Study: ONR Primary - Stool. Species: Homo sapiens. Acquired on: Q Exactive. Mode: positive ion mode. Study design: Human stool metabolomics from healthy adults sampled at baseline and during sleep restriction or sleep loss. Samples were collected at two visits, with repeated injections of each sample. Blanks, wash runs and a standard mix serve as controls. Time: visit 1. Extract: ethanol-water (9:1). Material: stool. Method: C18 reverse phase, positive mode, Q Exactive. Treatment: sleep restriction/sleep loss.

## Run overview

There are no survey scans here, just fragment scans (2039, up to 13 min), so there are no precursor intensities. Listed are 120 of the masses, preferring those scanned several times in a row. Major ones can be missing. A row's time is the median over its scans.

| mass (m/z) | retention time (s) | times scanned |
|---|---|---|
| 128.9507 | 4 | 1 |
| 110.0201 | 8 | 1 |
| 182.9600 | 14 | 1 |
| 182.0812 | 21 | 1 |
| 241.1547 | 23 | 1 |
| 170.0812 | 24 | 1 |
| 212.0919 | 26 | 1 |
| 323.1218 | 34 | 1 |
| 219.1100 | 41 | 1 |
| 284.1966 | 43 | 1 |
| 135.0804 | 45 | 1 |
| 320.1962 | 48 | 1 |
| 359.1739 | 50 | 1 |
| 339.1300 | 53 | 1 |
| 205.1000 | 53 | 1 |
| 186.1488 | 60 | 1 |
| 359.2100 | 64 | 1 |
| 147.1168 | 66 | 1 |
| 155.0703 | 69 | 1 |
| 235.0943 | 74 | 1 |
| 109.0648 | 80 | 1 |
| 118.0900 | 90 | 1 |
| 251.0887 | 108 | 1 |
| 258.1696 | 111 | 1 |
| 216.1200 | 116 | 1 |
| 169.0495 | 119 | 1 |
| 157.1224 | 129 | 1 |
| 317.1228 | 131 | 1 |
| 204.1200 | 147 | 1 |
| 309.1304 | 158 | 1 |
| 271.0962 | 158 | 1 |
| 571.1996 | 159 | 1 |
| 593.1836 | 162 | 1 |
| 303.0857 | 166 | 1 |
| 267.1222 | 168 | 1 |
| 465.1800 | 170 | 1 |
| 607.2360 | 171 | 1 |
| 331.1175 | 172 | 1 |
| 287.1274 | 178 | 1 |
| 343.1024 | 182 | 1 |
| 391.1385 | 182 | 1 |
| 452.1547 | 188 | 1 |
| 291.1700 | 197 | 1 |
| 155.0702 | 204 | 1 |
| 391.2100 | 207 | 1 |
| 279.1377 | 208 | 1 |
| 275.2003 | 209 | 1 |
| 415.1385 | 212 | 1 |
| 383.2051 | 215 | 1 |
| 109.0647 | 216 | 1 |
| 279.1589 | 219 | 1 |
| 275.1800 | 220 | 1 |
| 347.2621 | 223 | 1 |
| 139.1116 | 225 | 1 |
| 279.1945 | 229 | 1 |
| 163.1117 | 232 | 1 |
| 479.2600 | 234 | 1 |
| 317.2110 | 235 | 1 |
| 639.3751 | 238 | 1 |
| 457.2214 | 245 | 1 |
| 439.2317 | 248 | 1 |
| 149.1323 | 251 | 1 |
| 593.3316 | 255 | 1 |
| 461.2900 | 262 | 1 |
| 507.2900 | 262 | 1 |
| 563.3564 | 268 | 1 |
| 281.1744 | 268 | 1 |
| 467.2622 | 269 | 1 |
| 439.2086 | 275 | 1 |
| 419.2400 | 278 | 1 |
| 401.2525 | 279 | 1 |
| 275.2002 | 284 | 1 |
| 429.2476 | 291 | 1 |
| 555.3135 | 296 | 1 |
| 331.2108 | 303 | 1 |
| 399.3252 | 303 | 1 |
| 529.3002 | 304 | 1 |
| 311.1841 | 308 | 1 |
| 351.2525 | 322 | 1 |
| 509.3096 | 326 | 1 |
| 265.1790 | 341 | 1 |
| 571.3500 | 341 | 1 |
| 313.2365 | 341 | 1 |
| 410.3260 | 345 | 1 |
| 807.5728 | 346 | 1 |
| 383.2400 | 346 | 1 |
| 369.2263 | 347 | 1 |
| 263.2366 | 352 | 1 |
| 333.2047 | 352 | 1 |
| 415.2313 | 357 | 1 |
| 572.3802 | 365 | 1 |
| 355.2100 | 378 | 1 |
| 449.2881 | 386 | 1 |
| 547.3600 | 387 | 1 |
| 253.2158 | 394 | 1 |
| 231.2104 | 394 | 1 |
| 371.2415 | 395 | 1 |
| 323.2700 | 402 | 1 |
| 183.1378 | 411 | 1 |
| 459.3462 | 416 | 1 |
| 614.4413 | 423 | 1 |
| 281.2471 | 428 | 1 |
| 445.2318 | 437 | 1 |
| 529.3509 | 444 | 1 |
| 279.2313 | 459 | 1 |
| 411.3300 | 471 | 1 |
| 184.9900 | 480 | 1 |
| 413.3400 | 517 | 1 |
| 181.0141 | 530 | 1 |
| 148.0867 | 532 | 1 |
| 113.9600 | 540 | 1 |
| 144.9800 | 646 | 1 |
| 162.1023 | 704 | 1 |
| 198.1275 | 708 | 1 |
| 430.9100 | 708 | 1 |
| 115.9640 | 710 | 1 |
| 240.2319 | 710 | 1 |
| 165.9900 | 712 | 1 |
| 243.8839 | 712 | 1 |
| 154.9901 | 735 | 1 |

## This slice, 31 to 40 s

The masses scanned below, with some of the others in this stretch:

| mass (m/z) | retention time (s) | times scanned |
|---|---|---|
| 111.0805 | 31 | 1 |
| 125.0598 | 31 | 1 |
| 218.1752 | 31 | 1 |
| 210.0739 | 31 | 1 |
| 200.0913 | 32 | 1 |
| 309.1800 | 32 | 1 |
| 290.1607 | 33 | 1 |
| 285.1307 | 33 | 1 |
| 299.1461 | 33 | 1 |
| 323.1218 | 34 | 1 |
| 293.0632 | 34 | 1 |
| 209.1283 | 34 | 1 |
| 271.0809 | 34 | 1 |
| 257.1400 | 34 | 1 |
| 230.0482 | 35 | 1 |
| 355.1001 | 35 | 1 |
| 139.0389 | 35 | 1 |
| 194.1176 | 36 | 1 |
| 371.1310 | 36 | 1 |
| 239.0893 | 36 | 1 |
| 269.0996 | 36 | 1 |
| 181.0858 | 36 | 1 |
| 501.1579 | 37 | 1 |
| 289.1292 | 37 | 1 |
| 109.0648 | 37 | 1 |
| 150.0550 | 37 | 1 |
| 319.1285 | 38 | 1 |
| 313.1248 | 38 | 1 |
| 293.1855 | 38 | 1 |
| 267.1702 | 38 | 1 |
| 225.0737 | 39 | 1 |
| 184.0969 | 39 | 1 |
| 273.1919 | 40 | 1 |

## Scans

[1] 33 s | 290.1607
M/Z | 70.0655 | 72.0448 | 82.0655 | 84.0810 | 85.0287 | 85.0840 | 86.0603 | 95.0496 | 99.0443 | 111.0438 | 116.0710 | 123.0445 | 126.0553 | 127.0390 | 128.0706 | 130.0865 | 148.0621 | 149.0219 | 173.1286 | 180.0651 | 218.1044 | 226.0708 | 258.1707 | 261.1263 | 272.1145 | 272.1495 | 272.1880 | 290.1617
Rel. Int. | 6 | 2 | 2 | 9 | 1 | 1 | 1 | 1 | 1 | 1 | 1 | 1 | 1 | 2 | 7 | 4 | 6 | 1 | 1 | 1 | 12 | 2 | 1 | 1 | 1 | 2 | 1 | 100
Best ion formula, uncertain: C14H20N5O2+. Confidence 0.65.
Peak assignments:
- m/z 70.0655 C4H8N+
- m/z 72.0448 C3H6NO+
- m/z 82.0655 C5H8N+
- m/z 84.0810 C5H10N+
- m/z 85.0287 C4H5O2+
- m/z 86.0603 C4H8NO+
- m/z 95.0496 C6H7O+
- m/z 99.0443 C5H7O2+
- m/z 111.0438 C6H7O2+
- m/z 116.0710 C5H10NO2+
- m/z 123.0445 C7H7O2+
- m/z 126.0553 C6H8NO2+
- m/z 128.0706 C6H10NO2+
- m/z 130.0865 C6H12NO2+
- m/z 148.0621 C6H6N5+
- m/z 173.1286 C8H17N2O2+
- m/z 180.0651 C7H8N4O2+•
- m/z 218.1044 C10H12N5O+ (C4H8O lost)
- m/z 272.1495 C14H18N5O+ (H2O lost)
- m/z 290.1617 C14H20N5O2+ (precursor)

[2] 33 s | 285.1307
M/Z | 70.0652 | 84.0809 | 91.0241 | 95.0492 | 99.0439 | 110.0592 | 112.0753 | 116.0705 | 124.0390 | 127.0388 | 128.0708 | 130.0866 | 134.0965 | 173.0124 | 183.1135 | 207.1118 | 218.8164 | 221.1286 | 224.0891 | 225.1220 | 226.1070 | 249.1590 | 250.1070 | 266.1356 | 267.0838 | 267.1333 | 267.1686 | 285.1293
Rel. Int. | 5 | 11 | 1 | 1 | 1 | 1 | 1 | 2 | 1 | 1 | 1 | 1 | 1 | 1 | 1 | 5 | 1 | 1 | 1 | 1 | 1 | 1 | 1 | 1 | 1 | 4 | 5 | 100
Small ions: 134.0965 C9H12N+, 130.0866 C6H12NO2+, 128.0708 C6H10NO2+, 116.0705 C5H10NO2+, 99.0439 C5H7O2+, 95.0492 C6H7O+, 84.0809 C5H10N+, 70.0652 C4H8N+. Possible markers: 84.0809 (lysine or pipecolate immonium), 70.0652 (proline immonium).

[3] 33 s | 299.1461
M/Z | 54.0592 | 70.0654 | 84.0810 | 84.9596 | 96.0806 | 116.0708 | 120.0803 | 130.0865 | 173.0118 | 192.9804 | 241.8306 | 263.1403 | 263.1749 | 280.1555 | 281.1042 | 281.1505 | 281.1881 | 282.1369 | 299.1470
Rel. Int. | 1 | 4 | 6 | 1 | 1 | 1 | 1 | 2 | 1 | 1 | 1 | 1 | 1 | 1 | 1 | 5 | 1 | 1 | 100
Small ions: 130.0865 C6H12NO2+, 120.0803 C8H10N+, 116.0708 C5H10NO2+, 96.0806 C6H10N+, 84.0810 C5H10N+, 70.0654 C4H8N+. Possible markers: 120.0803 (phenylalanine immonium), 84.0810 (lysine or pipecolate immonium), 70.0654 (proline immonium).

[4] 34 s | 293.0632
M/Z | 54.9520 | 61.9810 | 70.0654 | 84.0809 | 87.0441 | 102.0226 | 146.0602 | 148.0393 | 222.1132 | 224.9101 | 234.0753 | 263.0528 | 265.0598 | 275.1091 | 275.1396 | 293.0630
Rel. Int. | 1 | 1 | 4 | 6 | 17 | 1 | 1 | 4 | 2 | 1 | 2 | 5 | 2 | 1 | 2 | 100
Neutral losses: CH2O to 263.0528. Small ions: 87.0441 C4H7O2+, 84.0809 C5H10N+, 70.0654 C4H8N+. Possible markers: 84.0809 (lysine or pipecolate immonium), 70.0654 (proline immonium).

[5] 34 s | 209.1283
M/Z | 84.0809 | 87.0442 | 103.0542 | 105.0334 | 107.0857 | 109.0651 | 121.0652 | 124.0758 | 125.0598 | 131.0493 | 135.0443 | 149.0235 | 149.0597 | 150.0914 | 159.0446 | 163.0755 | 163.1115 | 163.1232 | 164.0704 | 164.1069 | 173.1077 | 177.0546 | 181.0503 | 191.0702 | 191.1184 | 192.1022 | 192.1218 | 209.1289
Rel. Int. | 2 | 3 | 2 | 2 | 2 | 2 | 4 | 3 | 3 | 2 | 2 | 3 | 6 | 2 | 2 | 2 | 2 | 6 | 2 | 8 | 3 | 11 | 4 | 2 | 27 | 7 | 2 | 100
Composition C11H17N2O2+; not identified further. Confidence 0.95.
Peak assignments:
- m/z 84.0809 C5H10N+
- m/z 87.0442 C4H7O2+
- m/z 103.0542 C8H7+
- m/z 105.0334 C7H5O+
- m/z 107.0857 C8H11+
- m/z 109.0651 C7H9O+
- m/z 121.0652 C8H9O+ (C3H8N2O lost)
- m/z 124.0758 C7H10NO+ (C4H7NO lost)
- m/z 125.0598 C7H9O2+ (C4H8N2 lost)
- m/z 131.0493 C9H7O+
- m/z 135.0443 C8H7O2+ (C3H10N2 lost)
- m/z 149.0597 C9H9O2+ (C2H8N2 lost)
- m/z 150.0914 C9H12NO+ (C2H5NO lost)
- m/z 163.0755 C10H11O2+ (CH6N2 lost)
- m/z 163.1232 C10H15N2+ (CH2O2 lost)
- m/z 164.0704 C9H10NO2+ (C2H7N lost)
- m/z 164.1069 C10H14NO+ (CH3NO lost)
- m/z 173.1077 C11H13N2+ (2 H2O lost)
- m/z 191.1184 C11H15N2O+ (H2O lost)
- m/z 192.1022 C11H14NO2+ (NH3 lost)
- m/z 209.1289 C11H17N2O2+ (precursor)

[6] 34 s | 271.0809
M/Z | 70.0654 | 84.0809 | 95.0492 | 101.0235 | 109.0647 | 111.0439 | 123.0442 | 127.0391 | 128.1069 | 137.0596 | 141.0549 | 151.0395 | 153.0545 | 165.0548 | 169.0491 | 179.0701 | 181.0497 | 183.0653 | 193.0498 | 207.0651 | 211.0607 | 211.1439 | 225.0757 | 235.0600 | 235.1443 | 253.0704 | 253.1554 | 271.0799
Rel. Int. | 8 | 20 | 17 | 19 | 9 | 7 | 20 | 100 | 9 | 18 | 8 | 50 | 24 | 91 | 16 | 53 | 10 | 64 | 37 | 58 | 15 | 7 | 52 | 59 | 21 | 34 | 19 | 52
C12H15O7+ fits the precursor's mass; [M+H]+ of C12H14O7. Structure not assigned.
Peak assignments:
- m/z 95.0492 C6H7O+
- m/z 101.0235 C4H5O3+
- m/z 109.0647 C7H9O+
- m/z 111.0439 C6H7O2+
- m/z 123.0442 C7H7O2+
- m/z 127.0391 C6H7O3+
- m/z 137.0596 C8H9O2+
- m/z 141.0549 C7H9O3+
- m/z 151.0395 C8H7O3+
- m/z 153.0545 C8H9O3+
- m/z 165.0548 C9H9O3+
- m/z 169.0491 C8H9O4+
- m/z 179.0701 C10H11O3+ (C2H4O4 lost)
- m/z 181.0497 C9H9O4+ (C3H6O3 lost)
- m/z 183.0653 C9H11O4+ (C3H4O3 lost)
- m/z 193.0498 C10H9O4+ (C2H6O3 lost)
- m/z 207.0651 C11H11O4+ (CH2O2 + H2O lost)
- m/z 211.0607 C10H11O5+ (C2H4O2 lost)
- m/z 225.0757 C11H13O5+ (CH2O2 lost)
- m/z 235.0600 C12H11O5+ (2 H2O lost)
- m/z 253.0704 C12H13O6+ (H2O lost)
- m/z 271.0799 C12H15O7+ (precursor)

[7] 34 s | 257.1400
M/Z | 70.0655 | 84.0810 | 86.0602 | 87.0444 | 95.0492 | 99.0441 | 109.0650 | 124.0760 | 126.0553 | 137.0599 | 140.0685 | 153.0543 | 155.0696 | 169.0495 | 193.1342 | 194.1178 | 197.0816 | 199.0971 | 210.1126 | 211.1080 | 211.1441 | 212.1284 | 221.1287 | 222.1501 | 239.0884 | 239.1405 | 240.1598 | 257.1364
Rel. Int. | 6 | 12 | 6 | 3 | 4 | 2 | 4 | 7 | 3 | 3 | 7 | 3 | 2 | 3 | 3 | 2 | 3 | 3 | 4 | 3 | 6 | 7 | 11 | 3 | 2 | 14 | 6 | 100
Small ions: 124.0760 C7H10NO+, 109.0650 C7H9O+, 99.0441 C5H7O2+, 95.0492 C6H7O+, 87.0444 C4H7O2+, 86.0602 C4H8NO+, 84.0810 C5H10N+, 70.0655 C4H8N+. Possible markers: 84.0810 (lysine or pipecolate immonium), 70.0655 (proline immonium).

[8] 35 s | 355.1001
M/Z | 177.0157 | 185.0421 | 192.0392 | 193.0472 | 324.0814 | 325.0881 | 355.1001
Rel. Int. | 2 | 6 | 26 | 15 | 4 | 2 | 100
[M+Na]+ of C14H20O9; a weak lead is Leonuriside A, COc1cc(O)cc(OC)c1OC1OC(CO)C(O)C(O)C1O or something close to it. Confidence 0.52.
Structure candidates for C14H20O9 [M+Na]+, most likely first:
- Leonuriside A, COc1cc(O)cc(OC)c1OC1OC(CO)C(O)C(O)C1O: 0.32
- Koaburaside, COc1cc(OC2OC(CO)C(O)C(O)C2O)cc(OC)c1O: 0.16
- other: 0.52
Peak assignments:
- m/z 177.0157 C7H6NaO4+
- m/z 185.0421 C6H10NaO5+
- m/z 192.0392 C8H9NaO4+•
- m/z 193.0472 C8H10NaO4+
- m/z 324.0814 C13H17NaO8+•
- m/z 325.0881 C13H18NaO8+ (CH2O lost)
- m/z 355.1001 C14H20NaO9+ (precursor)

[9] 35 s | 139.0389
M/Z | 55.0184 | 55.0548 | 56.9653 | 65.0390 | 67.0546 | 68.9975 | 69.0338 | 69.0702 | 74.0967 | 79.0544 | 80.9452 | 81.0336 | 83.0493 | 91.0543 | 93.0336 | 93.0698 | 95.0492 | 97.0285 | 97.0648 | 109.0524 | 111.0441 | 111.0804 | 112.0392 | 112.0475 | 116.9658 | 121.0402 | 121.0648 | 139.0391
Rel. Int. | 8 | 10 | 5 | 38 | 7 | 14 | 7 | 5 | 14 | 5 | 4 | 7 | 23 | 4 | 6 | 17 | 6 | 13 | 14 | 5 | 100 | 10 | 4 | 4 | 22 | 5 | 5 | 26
Composition C7H7O3+; not identified further. Confidence 1.00.
Peak assignments:
- m/z 55.0184 C3H3O+ (C4H4O2 lost)
- m/z 55.0548 C4H7+ (C3O3 lost)
- m/z 65.0390 C5H5+ (C2H2O3 lost)
- m/z 67.0546 C5H7+ (C2O3 lost)
- m/z 68.9975 C3HO2+ (C4H6O lost)
- m/z 69.0338 C4H5O+ (C3H2O2 lost)
- m/z 81.0336 C5H5O+ (C2H2O2 lost)
- m/z 83.0493 C5H7O+ (C2O2 lost)
- m/z 93.0336 C6H5O+ (CH2O2 lost)
- m/z 95.0492 C6H7O+ (CO2 lost)
- m/z 97.0285 C5H5O2+ (C2H2O lost)
- m/z 111.0441 C6H7O2+ (CO lost)
- m/z 139.0391 C7H7O3+ (precursor)

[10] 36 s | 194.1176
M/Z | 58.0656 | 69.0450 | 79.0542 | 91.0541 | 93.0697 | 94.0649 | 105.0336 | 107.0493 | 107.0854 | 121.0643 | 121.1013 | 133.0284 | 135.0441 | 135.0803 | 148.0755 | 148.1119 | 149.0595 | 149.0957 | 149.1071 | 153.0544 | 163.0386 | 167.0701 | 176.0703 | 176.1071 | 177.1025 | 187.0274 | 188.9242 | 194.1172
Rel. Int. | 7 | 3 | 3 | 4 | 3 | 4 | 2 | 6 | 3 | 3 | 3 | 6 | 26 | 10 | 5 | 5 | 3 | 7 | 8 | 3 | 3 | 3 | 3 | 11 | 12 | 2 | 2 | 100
Ion C11H16NO2+, likely [M+H]+ of C11H15NO2; structure open. Confidence 0.79.
Peak assignments:
- m/z 58.0656 C3H8N+
- m/z 79.0542 C6H7+
- m/z 91.0541 C7H7+
- m/z 93.0697 C7H9+
- m/z 94.0649 C6H8N+
- m/z 105.0336 C7H5O+ (C4H11NO lost)
- m/z 107.0493 C7H7O+ (C4H9NO lost)
- m/z 107.0854 C8H11+ (C3H5NO2 lost)
- m/z 121.0643 C8H9O+ (C3H7NO lost)
- m/z 135.0441 C8H7O2+ (C3H9N lost)
- m/z 148.0755 C9H10NO+ (C2H6O lost)
- m/z 148.1119 C10H14N+ (CH2O2 lost)
- m/z 149.0595 C9H9O2+ (C2H7N lost)
- m/z 176.1071 C11H14NO+ (H2O lost)
- m/z 194.1172 C11H16NO2+ (precursor)

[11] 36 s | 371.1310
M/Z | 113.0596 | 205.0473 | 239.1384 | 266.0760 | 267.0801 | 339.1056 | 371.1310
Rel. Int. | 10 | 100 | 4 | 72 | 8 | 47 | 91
Neutral losses: CH4O to 339.1056. Small ions: 113.0596 C6H9O2+.

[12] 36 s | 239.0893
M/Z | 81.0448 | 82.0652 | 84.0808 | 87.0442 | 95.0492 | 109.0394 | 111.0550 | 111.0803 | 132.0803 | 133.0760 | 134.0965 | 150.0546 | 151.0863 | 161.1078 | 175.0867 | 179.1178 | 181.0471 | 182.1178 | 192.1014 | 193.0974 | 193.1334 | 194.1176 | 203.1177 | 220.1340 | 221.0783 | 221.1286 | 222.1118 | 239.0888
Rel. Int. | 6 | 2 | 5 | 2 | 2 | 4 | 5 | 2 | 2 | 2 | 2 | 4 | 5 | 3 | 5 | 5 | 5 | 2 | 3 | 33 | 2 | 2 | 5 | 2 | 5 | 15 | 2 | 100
Neutral losses: H2O to 221.0783. Small ions: 134.0965 C9H12N+, 132.0803 C9H10N+, 111.0803 C7H11O+, 111.0550 C5H7N2O+, 109.0394 C5H5N2O+, 95.0492 C6H7O+, 84.0808 C5H10N+, 82.0652 C5H8N+, 81.0448 C4H5N2+.

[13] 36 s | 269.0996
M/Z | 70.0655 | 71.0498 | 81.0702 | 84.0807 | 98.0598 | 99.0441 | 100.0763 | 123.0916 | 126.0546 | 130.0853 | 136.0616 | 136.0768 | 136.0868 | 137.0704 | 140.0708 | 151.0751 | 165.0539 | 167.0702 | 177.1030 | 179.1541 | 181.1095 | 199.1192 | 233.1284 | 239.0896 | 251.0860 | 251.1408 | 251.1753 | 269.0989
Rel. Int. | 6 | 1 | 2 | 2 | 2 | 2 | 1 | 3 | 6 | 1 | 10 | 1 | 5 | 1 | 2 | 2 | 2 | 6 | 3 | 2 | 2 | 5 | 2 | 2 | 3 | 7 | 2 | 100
Neutral losses: CH2O to 239.0896. Small ions: 140.0708 C7H10NO2+, 136.0868 C7H10N3+, 100.0763 C5H10NO+, 99.0441 C5H7O2+, 98.0598 C5H8NO+, 84.0807 C5H10N+, 81.0702 C6H9+, 71.0498 C4H7O+, 70.0655 C4H8N+. Possible markers: 84.0807 (lysine or pipecolate immonium), 70.0655 (proline immonium).

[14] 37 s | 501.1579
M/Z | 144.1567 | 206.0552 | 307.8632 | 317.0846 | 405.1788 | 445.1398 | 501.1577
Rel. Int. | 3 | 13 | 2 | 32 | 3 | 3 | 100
[M+Na]+ of C20H30O13; a weak lead is COc1cc(OC2OC(COC3OCC(O)C(O)C3O)C(O)C(O)C2O)cc(OC)c1OC or something close to it. Confidence 0.63.
Peak assignments:
- m/z 206.0552 C9H11NaO4+•
- m/z 317.0846 C11H18NaO9+
- m/z 501.1577 C20H30NaO13+ (precursor)

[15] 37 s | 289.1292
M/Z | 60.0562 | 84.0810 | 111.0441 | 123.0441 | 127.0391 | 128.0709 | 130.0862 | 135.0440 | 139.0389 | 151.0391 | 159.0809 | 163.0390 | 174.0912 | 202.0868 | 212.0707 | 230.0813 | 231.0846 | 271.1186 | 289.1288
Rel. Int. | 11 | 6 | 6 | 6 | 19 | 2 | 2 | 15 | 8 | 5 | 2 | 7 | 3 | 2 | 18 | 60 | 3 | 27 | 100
Best ion formula, uncertain: C14H17N4O3+. Confidence 0.63.
Peak assignments:
- m/z 84.0810 C5H10N+
- m/z 111.0441 C6H7O2+
- m/z 123.0441 C7H7O2+
- m/z 127.0391 C6H7O3+
- m/z 135.0440 C8H7O2+
- m/z 139.0389 C7H7O3+
- m/z 151.0391 C8H7O3+
- m/z 163.0390 C9H7O3+
- m/z 174.0912 C11H12NO+
- m/z 212.0707 C13H10NO2+ (CH7N3O lost)
- m/z 230.0813 C13H12NO3+ (CH5N3 lost)
- m/z 271.1186 C14H15N4O2+ (H2O lost)
- m/z 289.1288 C14H17N4O3+ (precursor)

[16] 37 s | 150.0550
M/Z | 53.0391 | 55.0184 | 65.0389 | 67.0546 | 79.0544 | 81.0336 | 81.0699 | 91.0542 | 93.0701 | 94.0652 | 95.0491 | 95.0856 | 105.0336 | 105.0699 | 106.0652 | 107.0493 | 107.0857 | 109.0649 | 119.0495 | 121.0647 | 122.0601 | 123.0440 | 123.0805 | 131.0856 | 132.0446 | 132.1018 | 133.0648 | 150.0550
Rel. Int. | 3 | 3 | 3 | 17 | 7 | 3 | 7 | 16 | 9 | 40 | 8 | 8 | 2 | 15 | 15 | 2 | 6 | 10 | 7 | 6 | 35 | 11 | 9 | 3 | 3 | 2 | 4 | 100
Composition C8H8NO2+; not identified further. Confidence 1.00.
Structure candidates for C8H9NO3 [M+H-H2O]+, most likely first:
- Pyridoxal, Cc1ncc(CO)c(C=O)c1O: 0.13
- other: 0.87
Peak assignments:
- m/z 53.0391 C4H5+ (C4H3NO2 lost)
- m/z 55.0184 C3H3O+ (C5H5NO lost)
- m/z 65.0389 C5H5+ (C3H3NO2 lost)
- m/z 67.0546 C5H7+ (C3HNO2 lost)
- m/z 79.0544 C6H7+ (C2HNO2 lost)
- m/z 81.0336 C5H5O+ (C3H3NO lost)
- m/z 91.0542 C7H7+ (CHNO2 lost)
- m/z 94.0652 C6H8N+ (C2O2 lost)
- m/z 95.0491 C6H7O+ (C2HNO lost)
- m/z 105.0336 C7H5O+ (CH3NO lost)
- m/z 106.0652 C7H8N+ (CO2 lost)
- m/z 107.0493 C7H7O+ (HNCO lost)
- m/z 122.0601 C7H8NO+ (CO lost)
- m/z 123.0440 C7H7O2+ (HCN lost)
- m/z 132.0446 C8H6NO+ (H2O lost)
- m/z 150.0550 C8H8NO2+ (precursor)

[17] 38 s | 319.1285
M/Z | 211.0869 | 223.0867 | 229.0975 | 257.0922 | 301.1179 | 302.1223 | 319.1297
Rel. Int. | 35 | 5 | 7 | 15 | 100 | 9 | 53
Best ion formula, uncertain: C16H19N2O5+. Confidence 0.81.
Structure candidates for C16H18N2O5 [M+H]+, most likely first:
- OCc1cc2c([nH]c3ccccc32)c(C(O)C(O)C(O)CO)n1: 0.06
- 1-(1H-perimidin-2-yl)pentane-1,2,3,4,5-pentol, OCC(O)C(O)C(O)C(O)C1=Nc2cccc3cccc(c23)N1: 0.05
- other: 0.89
Peak assignments:
- m/z 211.0869 C13H11N2O+
- m/z 223.0867 C14H11N2O+
- m/z 229.0975 C13H13N2O2+ (C3H6O3 lost)
- m/z 257.0922 C14H13N2O3+ (C2H6O2 lost)
- m/z 301.1179 C16H17N2O4+ (H2O lost)
- m/z 319.1297 C16H19N2O5+ (precursor)

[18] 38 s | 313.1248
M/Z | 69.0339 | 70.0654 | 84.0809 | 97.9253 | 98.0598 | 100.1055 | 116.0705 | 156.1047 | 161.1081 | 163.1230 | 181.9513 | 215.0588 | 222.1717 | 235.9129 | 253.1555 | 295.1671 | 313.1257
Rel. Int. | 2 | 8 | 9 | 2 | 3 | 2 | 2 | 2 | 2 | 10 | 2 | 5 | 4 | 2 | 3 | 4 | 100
Small ions: 116.0705 C5H10NO2+, 84.0809 C5H10N+, 70.0654 C4H8N+, 69.0339 C4H5O+. Possible markers: 84.0809 (lysine or pipecolate immonium), 70.0654 (proline immonium).

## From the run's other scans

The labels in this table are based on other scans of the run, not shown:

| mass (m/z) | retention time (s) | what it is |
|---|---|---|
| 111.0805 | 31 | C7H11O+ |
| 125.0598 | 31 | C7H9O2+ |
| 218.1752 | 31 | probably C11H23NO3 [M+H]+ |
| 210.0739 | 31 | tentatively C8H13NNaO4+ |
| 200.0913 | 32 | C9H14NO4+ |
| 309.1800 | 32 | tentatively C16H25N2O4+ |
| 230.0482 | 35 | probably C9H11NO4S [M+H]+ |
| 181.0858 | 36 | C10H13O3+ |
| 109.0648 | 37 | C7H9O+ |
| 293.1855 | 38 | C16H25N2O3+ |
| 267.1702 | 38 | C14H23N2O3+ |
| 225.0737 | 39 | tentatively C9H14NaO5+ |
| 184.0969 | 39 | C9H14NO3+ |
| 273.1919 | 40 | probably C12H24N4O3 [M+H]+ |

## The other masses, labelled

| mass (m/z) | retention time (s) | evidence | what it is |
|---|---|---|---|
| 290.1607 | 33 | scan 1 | tentatively C14H20N5O2+ |
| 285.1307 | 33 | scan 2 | unassigned |
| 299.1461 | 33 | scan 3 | unassigned |
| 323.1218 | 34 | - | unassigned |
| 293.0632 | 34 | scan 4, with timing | probably [M+Na]+ of the molecule that gives 271.0809 (C12H14O7) |
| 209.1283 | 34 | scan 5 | C11H17N2O2+ |
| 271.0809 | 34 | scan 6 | probably C12H14O7 [M+H]+ |
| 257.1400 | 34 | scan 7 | unassigned |
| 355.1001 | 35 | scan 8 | tentatively Leonuriside A or an isomer, C14H20O9 [M+Na]+ |
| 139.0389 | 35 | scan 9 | C7H7O3+ |
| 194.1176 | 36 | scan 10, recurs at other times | probably C11H15NO2 [M+H]+ (perhaps background, or a peak's tail) |
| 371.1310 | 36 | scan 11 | unassigned |
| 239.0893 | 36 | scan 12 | unassigned |
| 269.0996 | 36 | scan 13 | unassigned |
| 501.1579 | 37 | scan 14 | tentatively COc1cc(OC2OC(COC3OCC(O)C(O)C3O)C(O)C(O)C2O)cc(OC)c1OC or an isomer, C20H30O13 [M+Na]+ |
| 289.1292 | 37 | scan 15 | tentatively C14H17N4O3+ |
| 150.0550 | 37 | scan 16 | C8H8NO2+ |
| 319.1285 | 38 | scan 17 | tentatively C16H19N2O5+ |
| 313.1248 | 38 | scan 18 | unassigned |

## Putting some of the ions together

- At 34 s, 2 masses probably come from one molecule, C12H14O7: 271.0809 [M+H]+ and 293.0632 [M+Na]+.